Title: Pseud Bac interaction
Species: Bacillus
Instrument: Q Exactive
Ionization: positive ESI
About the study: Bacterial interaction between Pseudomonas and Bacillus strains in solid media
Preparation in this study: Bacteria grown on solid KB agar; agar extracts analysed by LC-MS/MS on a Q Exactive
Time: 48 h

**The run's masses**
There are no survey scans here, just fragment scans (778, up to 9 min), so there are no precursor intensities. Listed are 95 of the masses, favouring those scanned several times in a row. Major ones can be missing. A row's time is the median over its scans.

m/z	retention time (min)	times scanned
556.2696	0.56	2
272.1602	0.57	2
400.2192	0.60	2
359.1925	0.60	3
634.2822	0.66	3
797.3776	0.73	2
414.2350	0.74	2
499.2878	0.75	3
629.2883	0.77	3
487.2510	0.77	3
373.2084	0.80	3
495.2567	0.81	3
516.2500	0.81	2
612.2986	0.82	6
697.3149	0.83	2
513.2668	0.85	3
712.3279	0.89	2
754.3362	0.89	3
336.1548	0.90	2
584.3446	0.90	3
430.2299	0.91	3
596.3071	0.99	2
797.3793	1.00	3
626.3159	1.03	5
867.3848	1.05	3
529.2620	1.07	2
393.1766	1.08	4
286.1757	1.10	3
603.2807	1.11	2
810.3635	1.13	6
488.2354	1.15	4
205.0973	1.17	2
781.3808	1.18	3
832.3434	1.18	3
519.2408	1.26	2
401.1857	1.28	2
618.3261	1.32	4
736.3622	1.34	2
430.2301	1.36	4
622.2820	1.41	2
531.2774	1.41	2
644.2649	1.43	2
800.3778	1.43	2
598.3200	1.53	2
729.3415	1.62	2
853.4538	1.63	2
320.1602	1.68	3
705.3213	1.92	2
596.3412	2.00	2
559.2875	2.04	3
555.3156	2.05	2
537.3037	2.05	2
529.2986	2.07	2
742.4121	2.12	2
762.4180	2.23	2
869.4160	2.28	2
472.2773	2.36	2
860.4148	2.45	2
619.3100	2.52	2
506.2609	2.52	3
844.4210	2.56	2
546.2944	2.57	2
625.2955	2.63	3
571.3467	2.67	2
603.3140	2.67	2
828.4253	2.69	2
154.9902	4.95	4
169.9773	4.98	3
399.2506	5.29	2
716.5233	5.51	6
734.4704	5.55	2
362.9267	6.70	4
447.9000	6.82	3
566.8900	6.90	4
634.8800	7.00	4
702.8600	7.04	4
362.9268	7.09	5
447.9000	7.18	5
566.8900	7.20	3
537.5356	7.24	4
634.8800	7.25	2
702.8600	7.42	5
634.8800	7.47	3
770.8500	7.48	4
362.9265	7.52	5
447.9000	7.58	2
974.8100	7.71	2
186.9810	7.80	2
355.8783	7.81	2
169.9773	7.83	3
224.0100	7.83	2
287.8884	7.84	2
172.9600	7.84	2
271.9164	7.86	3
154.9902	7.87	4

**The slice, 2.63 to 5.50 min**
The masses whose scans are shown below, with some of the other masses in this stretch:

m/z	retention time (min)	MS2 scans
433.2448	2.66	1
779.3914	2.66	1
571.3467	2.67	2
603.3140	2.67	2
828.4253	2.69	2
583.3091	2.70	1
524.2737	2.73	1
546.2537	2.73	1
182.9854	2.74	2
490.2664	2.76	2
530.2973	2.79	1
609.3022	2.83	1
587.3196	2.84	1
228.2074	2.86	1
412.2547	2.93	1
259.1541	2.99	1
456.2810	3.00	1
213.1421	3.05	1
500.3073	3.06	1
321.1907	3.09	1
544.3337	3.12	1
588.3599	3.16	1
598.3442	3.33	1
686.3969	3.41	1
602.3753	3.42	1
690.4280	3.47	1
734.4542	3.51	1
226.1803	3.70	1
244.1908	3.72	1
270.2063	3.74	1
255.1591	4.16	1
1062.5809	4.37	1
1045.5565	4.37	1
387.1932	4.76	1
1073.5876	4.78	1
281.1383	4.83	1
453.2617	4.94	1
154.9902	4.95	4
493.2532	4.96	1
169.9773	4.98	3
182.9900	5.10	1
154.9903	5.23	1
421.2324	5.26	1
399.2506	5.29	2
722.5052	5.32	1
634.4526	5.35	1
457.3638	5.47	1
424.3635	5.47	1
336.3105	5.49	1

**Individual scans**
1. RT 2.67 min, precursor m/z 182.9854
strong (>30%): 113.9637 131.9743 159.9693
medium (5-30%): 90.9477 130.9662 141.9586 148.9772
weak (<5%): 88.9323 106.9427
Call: Reads as inorganic or metal-containing ion.

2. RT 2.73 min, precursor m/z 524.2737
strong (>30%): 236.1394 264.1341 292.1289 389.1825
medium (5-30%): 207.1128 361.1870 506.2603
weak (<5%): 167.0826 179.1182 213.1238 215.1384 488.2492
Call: Best ion formula, uncertain: C24H38N5O8+. This ion alone may not settle the call.
Annotated peaks: 506.2603: C24H36N5O7+; 488.2492: C24H34N5O6+; 389.1825: C19H25N4O5+; 292.1289: C14H18N3O4+; 264.1341: C13H18N3O3+; 236.1394: C12H18N3O2+; 215.1384: C10H19N2O3+; 207.1128: C11H15N2O2+; 179.1182: C10H15N2O+

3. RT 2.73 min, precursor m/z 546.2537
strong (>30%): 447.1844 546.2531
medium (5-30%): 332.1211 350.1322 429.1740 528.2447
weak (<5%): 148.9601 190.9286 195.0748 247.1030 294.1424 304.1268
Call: Ion C24H37N5NaO8+, likely [M+Na]+ of C24H37N5O8; structure open.
Annotated peaks: 546.2531: precursor; 528.2447: C24H35N5NaO7+; 447.1844: C19H28N4NaO7+; 429.1740: C19H26N4NaO6+; 304.1268: C13H19N3NaO4+; 195.0748: C7H12N2NaO3+

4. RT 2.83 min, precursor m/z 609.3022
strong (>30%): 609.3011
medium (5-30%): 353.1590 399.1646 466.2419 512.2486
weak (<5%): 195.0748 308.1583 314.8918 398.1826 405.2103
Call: Ion C29H42N6NaO7+, likely [M+Na]+ of C29H42N6O7; structure open.
Annotated peaks: 609.3011: precursor; 466.2419: C23H33N5NaO4+; 399.1646: C18H24N4NaO5+; 308.1583: C13H23N3NaO4+; 195.0748: C7H12N2NaO3+

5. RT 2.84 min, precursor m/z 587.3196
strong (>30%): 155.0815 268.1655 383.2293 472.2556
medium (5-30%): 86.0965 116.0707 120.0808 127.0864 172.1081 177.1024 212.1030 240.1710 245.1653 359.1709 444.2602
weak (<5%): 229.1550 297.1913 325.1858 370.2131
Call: Elutes with scan 4, and together they fit one molecule, C29H42N6O7, as [M+Na]+ there and [M+H]+ here. The ion is then C29H43N6O7+.
Annotated peaks: 472.2556: C24H34N5O5+; 444.2602: C23H34N5O4+; 383.2293: C18H31N4O5+; 359.1709: C18H23N4O4+; 325.1858: C15H25N4O4+; 268.1655: C13H22N3O3+; 245.1653: C15H21N2O+; 240.1710: C12H22N3O2+; 212.1030: C9H14N3O3+; 177.1024: C10H13N2O+; 172.1081: C7H14N3O2+; 120.0808: C8H10N+; 116.0707: C5H10NO2+; 86.0965: C5H12N+
Chance of each structure for C29H42N6O7 [M+H]+: 9% CCC(C)C(NC(=O)CNC(=O)C1CCCN1C(=O)C(Cc1ccccc1)NC(=O)CN)C(=O)N1CCCC1C(=O)O (in silico); 4% CC(C)CC(NC(=O)CNC(=O)C1CCCN1C(=O)C(Cc1ccccc1)NC(=O)CN)C(=O)N1CCCC1C(=O)O (in silico); 87% something else

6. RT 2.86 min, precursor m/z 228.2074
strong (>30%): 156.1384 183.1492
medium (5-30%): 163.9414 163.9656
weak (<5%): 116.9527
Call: Best ion formula, uncertain: C12H26N3O+.
Annotated peaks: 183.1492: C10H19N2O+; 156.1384: C9H18NO+

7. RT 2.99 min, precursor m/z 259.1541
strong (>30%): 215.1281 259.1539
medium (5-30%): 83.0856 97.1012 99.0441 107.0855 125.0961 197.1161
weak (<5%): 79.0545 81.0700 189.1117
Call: [M+H]+ of C13H22O5; best candidate, uncertain: 1,4,7-trioxacyclohexadecane-8,16-dione, O=C1CCCCCCCC(=O)OCCOCCO1.
Annotated peaks: 259.1539: precursor; 215.1281: C11H19O4+; 125.0961: C8H13O+; 107.0855: C8H11+; 99.0441: C5H7O2+; 97.1012: C7H13+; 83.0856: C6H11+; 79.0545: C6H7+
Chance of each structure: 55% 1,4,7-trioxacyclohexadecane-8,16-dione, O=C1CCCCCCCC(=O)OCCOCCO1 as [M+H]+; 5% 9-[2-(2-hydroxyethoxy)ethoxy]-9-oxononanoic acid, O=C(O)CCCCCCCC(=O)OCCOCCO as [M+H-H2O]+; 4% bis(2-hydroxyethyl) nonanedioate, O=C(CCCCCCCC(=O)OCCO)OCCO as [M+H-H2O]+; 36% something else

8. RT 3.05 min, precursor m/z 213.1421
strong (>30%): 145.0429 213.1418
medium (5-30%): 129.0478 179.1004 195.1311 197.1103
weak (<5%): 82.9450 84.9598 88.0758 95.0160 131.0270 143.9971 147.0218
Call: Mass differences fit H2O to 195.1311. No confident formula. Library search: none.

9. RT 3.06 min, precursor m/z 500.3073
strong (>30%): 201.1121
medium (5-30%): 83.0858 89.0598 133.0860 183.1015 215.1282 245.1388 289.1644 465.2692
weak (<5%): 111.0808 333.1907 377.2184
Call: Ion C22H46NO11+, likely [M+NH4]+ of C22H42O11; structure open.
Annotated peaks: 465.2692: C22H41O10+; 245.1388: C12H21O5+; 215.1282: C11H19O4+; 201.1121: C10H17O4+; 183.1015: C10H15O3+; 133.0860: C6H13O3+; 89.0598: C4H9O2+; 83.0858: C6H11+

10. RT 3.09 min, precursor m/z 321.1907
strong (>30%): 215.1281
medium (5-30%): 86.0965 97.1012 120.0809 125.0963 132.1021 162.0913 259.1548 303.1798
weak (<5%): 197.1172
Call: Mass differences fit H2O to 303.1798. By mass alone: 132.1021 C6H14NO2+, 125.0963 C8H13O+, 120.0809 C8H10N+, 97.1012 C7H13+, 86.0965 C5H12N+. Commonly read as 120.0809 (phenylalanine immonium), though other structures fit. No confident formula. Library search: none.

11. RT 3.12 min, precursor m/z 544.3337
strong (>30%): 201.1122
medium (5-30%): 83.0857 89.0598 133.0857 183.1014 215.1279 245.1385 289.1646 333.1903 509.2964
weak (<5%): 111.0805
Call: [M+NH4]+ of C24H46O12; best candidate, uncertain: O=C(CCCCCCC(=O)OCCOCCOCCOCCO)OCCOCCOCCOCCO.
Annotated peaks: 509.2964: C24H45O11+; 289.1646: C14H25O6+; 245.1385: C12H21O5+; 215.1279: C11H19O4+; 201.1122: C10H17O4+; 183.1014: C10H15O3+; 133.0857: C6H13O3+; 89.0598: C4H9O2+; 83.0857: C6H11+
Chance of each structure for C24H46O12 [M+NH4]+: 62% O=C(CCCCCCC(=O)OCCOCCOCCOCCO)OCCOCCOCCOCCO; 38% something else

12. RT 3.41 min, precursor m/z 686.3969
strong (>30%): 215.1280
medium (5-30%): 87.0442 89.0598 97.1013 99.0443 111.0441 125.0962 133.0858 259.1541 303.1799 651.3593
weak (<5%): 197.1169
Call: Ion C31H60NO15+, likely [M+NH4]+ of C31H56O15; structure open.
Annotated peaks: 651.3593: C31H55O14+; 303.1799: C15H27O6+; 259.1541: C13H23O5+; 215.1280: C11H19O4+; 133.0858: C6H13O3+; 125.0962: C8H13O+; 111.0441: C6H7O2+; 99.0443: C5H7O2+; 97.1013: C7H13+; 89.0598: C4H9O2+; 87.0442: C4H7O2+

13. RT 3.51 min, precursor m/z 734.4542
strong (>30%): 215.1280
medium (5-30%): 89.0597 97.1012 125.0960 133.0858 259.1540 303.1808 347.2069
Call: Ion C33H68NO16+, likely [M+NH4]+ of C33H64O16; structure open.
Annotated peaks: 347.2069: C17H31O7+; 303.1808: C15H27O6+; 259.1540: C13H23O5+; 215.1280: C11H19O4+; 133.0858: C6H13O3+; 125.0960: C8H13O+; 97.1012: C7H13+; 89.0597: C4H9O2+

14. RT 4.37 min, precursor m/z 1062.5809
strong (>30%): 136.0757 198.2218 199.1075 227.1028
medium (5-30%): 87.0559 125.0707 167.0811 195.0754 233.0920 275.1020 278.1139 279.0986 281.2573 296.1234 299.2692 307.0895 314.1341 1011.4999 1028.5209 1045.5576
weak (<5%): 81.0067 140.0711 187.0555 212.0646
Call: Best ion formula, uncertain: C49H80N11O15+.
Annotated peaks: 1045.5576: C49H77N10O15+; 314.1341: C13H20N3O6+; 299.2692: C17H35N2O2+; 296.1234: C13H18N3O5+; 275.1020: C14H15N2O4+; 233.0920: C12H13N2O3+; 227.1028: C10H15N2O4+; 199.1075: C9H15N2O3+; 198.2218: C13H28N+; 187.0555: C3H11N2O7+; 167.0811: C8H11N2O2+; 140.0711: C7H10NO2+; 136.0757: C8H10NO+; 125.0707: C6H9N2O+; 87.0559: C3H7N2O+
Chance of each structure: 7% C15 bacillomycin D, CCCCCCCCCCCCC1CC(=O)NC(CC(N)=O)C(=O)NC(Cc2ccc(O)cc2)C(=O)NC(CC(N)=O)C(=O)N2CCCC2C(=O)NC(CCC(=O)O)C(=O)NC(CO)C(=O)NC(C(C)O)C(=O)N1 as [M+NH4]+; 4% Cyclodysidin D, CCCCCCCCCCCCCCC1CC(=O)NC(CO)C(=O)NC(CCC(N)=O)C(=O)NC(CC(N)=O)C(=O)NC(Cc2ccc(O)cc2)C(=O)NC(CC(N)=O)C(=O)NC(CO)C(=O)NC(C(C)O)C(=O)N1 as [M+H]+; 89% something else

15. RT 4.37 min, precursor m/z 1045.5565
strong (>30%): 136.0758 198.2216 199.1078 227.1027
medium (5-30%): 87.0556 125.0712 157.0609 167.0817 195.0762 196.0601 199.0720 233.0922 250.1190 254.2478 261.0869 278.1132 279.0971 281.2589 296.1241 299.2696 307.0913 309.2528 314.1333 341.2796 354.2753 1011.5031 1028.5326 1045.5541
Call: Tentatively Bacillomycin D1, CC(C)CCCCCCCCCC1CC(=O)NC(CC(N)=O)C(=O)NC(Cc2ccc(O)cc2)C(=O)NC(CC(N)=O)C(=O)N2CCCC2C(=O)NC(CCC(=O)O)C(=O)NC(CO)C(=O)NC(C(C)O)C(=O)N1 or a related isomer (C49H76N10O15, [M+H]+).
Annotated peaks: 1045.5541: precursor; 1028.5326: C49H74N9O15+; 354.2753: C19H36N3O3+; 341.2796: C19H37N2O3+; 309.2528: C18H33N2O2+; 299.2696: C17H35N2O2+; 296.1241: C13H18N3O5+; 281.2589: C17H33N2O+; 279.0971: C13H15N2O5+; 278.1132: C13H16N3O4+; 261.0869: C13H13N2O4+; 254.2478: C16H32NO+; 250.1190: C12H16N3O3+; 233.0922: C12H13N2O3+; 227.1027: C10H15N2O4+; 199.1078: C9H15N2O3+; 198.2216: C13H28N+; 196.0601: C9H10NO4+; 195.0762: C9H11N2O3+; 167.0817: C8H11N2O2+; 157.0609: C6H9N2O3+; 136.0758: C8H10NO+; 125.0712: C6H9N2O+; 87.0556: C3H7N2O+

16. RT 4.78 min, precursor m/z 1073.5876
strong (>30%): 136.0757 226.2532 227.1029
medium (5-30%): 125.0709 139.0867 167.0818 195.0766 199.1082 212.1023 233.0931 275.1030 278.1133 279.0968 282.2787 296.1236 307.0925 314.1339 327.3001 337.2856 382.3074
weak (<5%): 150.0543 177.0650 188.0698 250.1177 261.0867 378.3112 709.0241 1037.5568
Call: Best ion formula, uncertain: C51H81N10O15+.
Annotated peaks: 382.3074: C21H40N3O3+; 378.3112: C22H40N3O2+; 337.2856: C20H37N2O2+; 327.3001: C19H39N2O2+; 314.1339: C13H20N3O6+; 307.0925: C14H15N2O6+; 296.1236: C13H18N3O5+; 282.2787: C18H36NO+; 279.0968: C13H15N2O5+; 278.1133: C13H16N3O4+; 261.0867: C13H13N2O4+; 233.0931: C12H13N2O3+; 227.1029: C10H15N2O4+; 226.2532: C15H32N+; 212.1023: C9H14N3O3+; 199.1082: C9H15N2O3+; 195.0766: C9H11N2O3+; 167.0818: C8H11N2O2+; 150.0543: C8H8NO2+; 139.0867: C7H11N2O+; 136.0757: C8H10NO+; 125.0709: C6H9N2O+
Chance of each structure for C51H80N10O15 [M+H]+: 8% Anteiso-C17 bacillomycin D, CCC(C)CCCCCCCCCCC1CC(=O)NC(CC(N)=O)C(=O)NC(Cc2ccc(O)cc2)C(=O)NC(CC(N)=O)C(=O)N2CCCC2C(=O)NC(CCC(=O)O)C(=O)NC(CO)C(=O)NC(C(C)O)C(=O)N1; 7% Iso-C17 bacillomycin D, CC(C)CCCCCCCCCCCC1CC(=O)NC(CC(N)=O)C(=O)NC(Cc2ccc(O)cc2)C(=O)NC(CC(N)=O)C(=O)N2CCCC2C(=O)NC(CCC(=O)O)C(=O)NC(CO)C(=O)NC(C(C)O)C(=O)N1; 85% something else

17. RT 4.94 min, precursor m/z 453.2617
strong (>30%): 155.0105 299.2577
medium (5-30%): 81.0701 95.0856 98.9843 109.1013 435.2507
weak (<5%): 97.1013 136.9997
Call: Best ion formula, uncertain: C21H42O8P+.
Annotated peaks: 435.2507: C21H40O7P+; 299.2577: C18H35O3+; 155.0105: C3H8O5P+; 109.1013: C8H13+; 98.9843: H4O4P+; 95.0856: C7H11+; 81.0701: C6H9+

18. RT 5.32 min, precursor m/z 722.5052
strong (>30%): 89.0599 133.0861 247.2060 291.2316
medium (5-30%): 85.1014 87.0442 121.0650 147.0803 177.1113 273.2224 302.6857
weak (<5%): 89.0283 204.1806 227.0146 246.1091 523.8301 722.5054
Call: Tentatively CCCCCCCCCc1ccc(OCCOCCOCCOCCOCCOCCOCCOCCOCCOCCOCCO)cc1 or a related isomer (C37H68O12, [M+NH4]+).
Annotated peaks: 722.5054: precursor; 291.2316: C19H31O2+; 273.2224: C19H29O+; 247.2060: C17H27O+; 177.1113: C8H17O4+; 147.0803: C10H11O+; 133.0861: C6H13O3+; 121.0650: C8H9O+; 89.0599: C4H9O2+; 87.0442: C4H7O2+; 85.1014: C6H13+
Chance of each structure for C37H68O12 [M+NH4]+: 37% CCCCCCCCCc1ccc(OCCOCCOCCOCCOCCOCCOCCOCCOCCOCCOCCO)cc1; 11% CCCCCCC(C)(C)c1ccc(OCCOCCOCCOCCOCCOCCOCCOCCOCCOCCOCCO)cc1; 6% CCC(C)CCC(CC)c1ccc(OCCOCCOCCOCCOCCOCCOCCOCCOCCOCCOCCO)cc1; 46% something else

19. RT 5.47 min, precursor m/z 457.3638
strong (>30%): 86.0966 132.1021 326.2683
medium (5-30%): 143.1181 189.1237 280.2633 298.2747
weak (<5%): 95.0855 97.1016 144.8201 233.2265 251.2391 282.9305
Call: Ion C25H49N2O5+, likely [M+H]+ of C25H48N2O5; structure open.
Annotated peaks: 326.2683: C19H36NO3+; 298.2747: C18H36NO2+; 280.2633: C18H34NO+; 233.2265: C17H29+; 189.1237: C8H17N2O3+; 143.1181: C7H15N2O+; 132.1021: C6H14NO2+; 86.0966: C5H12N+

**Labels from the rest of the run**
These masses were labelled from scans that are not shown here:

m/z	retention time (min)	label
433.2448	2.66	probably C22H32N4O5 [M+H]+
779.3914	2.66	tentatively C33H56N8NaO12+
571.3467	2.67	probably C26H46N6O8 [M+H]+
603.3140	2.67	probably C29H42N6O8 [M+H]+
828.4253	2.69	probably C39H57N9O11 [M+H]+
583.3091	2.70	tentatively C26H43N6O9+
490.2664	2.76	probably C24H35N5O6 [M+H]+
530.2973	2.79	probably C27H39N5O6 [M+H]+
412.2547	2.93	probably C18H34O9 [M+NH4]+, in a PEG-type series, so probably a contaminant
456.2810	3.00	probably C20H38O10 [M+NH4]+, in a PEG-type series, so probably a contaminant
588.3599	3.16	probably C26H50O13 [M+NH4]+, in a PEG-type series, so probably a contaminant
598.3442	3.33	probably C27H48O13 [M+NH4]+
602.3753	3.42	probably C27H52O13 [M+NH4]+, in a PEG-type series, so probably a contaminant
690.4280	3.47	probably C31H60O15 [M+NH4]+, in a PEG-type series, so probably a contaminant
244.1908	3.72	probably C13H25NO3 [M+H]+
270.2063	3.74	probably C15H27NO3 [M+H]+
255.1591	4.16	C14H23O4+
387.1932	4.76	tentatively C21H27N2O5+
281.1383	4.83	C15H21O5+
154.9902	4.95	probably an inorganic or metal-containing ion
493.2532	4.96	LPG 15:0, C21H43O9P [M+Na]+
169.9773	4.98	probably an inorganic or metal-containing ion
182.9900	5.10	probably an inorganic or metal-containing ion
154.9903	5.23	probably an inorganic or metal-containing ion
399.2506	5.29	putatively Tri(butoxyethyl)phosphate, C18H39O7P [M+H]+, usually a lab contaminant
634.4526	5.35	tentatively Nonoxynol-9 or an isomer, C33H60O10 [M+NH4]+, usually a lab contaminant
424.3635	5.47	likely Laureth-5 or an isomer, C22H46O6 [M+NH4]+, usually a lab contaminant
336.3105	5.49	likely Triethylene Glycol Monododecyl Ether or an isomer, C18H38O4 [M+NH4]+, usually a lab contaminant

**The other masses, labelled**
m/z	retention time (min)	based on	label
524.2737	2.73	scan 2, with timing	probably [M+H]+ of the molecule that gives 546.2537 (C24H37N5O8)
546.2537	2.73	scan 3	probably C24H37N5O8 [M+Na]+
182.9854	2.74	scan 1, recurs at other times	probably an inorganic or metal-containing ion (perhaps background, or a peak's tail)
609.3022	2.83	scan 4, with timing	probably [M+Na]+ of the molecule that gives 587.3196 (C29H42N6O7)
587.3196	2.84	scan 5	probably C29H42N6O7 [M+H]+
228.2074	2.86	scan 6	tentatively C12H26N3O+
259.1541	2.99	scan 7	tentatively 1,4,7-trioxacyclohexadecane-8,16-dione, C13H22O5 [M+H]+, usually a lab contaminant
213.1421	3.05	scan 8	unlabelled
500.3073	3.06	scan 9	probably C22H42O11 [M+NH4]+, in a PEG-type series, so probably a contaminant
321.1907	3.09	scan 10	unlabelled
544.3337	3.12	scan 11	tentatively O=C(CCCCCCC(=O)OCCOCCOCCOCCO)OCCOCCOCCOCCO, C24H46O12 [M+NH4]+, usually a lab contaminant
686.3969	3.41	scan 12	probably C31H56O15 [M+NH4]+
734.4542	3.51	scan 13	probably C33H64O16 [M+NH4]+, in a PEG-type series, so probably a contaminant
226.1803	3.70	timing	probably [M+H-H2O]+ of the molecule that gives 244.1908 (C13H25NO3)
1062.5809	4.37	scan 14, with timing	probably [M+NH4]+ of the molecule that gives 1045.5565 (tentatively Bacillomycin D1 or an isomer)
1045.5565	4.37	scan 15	tentatively Bacillomycin D1 or an isomer, C49H76N10O15 [M+H]+
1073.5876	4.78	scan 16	tentatively C51H81N10O15+
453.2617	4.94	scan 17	tentatively C21H42O8P+
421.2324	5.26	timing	probably [M+Na]+ of the molecule that gives 399.2506 (putatively Tri(butoxyethyl)phosphate), usually a lab contaminant
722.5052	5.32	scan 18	tentatively CCCCCCCCCc1ccc(OCCOCCOCCOCCOCCOCCOCCOCCOCCOCCOCCO)cc1 or an isomer, C37H68O12 [M+NH4]+, usually a lab contaminant
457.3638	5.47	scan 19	probably C25H48N2O5 [M+H]+

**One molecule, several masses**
- At 2.73 min, 2 masses probably come from one molecule, C24H37N5O8: 546.2537 [M+Na]+ and 524.2737 [M+H]+.
- At 2.84 min, 2 masses probably come from one molecule, C29H42N6O7: 587.3196 [M+H]+ and 609.3022 [M+Na]+.
- At 3.72 min, 2 masses probably come from one molecule, C13H25NO3: 244.1908 [M+H]+ and 226.1803 [M+H-H2O]+.
- At 4.37 min, 2 masses probably come from one molecule, tentatively Bacillomycin D1 or an isomer (C49H76N10O15): 1045.5565 [M+H]+ and 1062.5809 [M+NH4]+.
- At 5.29 min, 2 masses probably come from one molecule, putatively Tri(butoxyethyl)phosphate (C18H39O7P), usually a lab contaminant: 399.2506 [M+H]+ and 421.2324 [M+Na]+.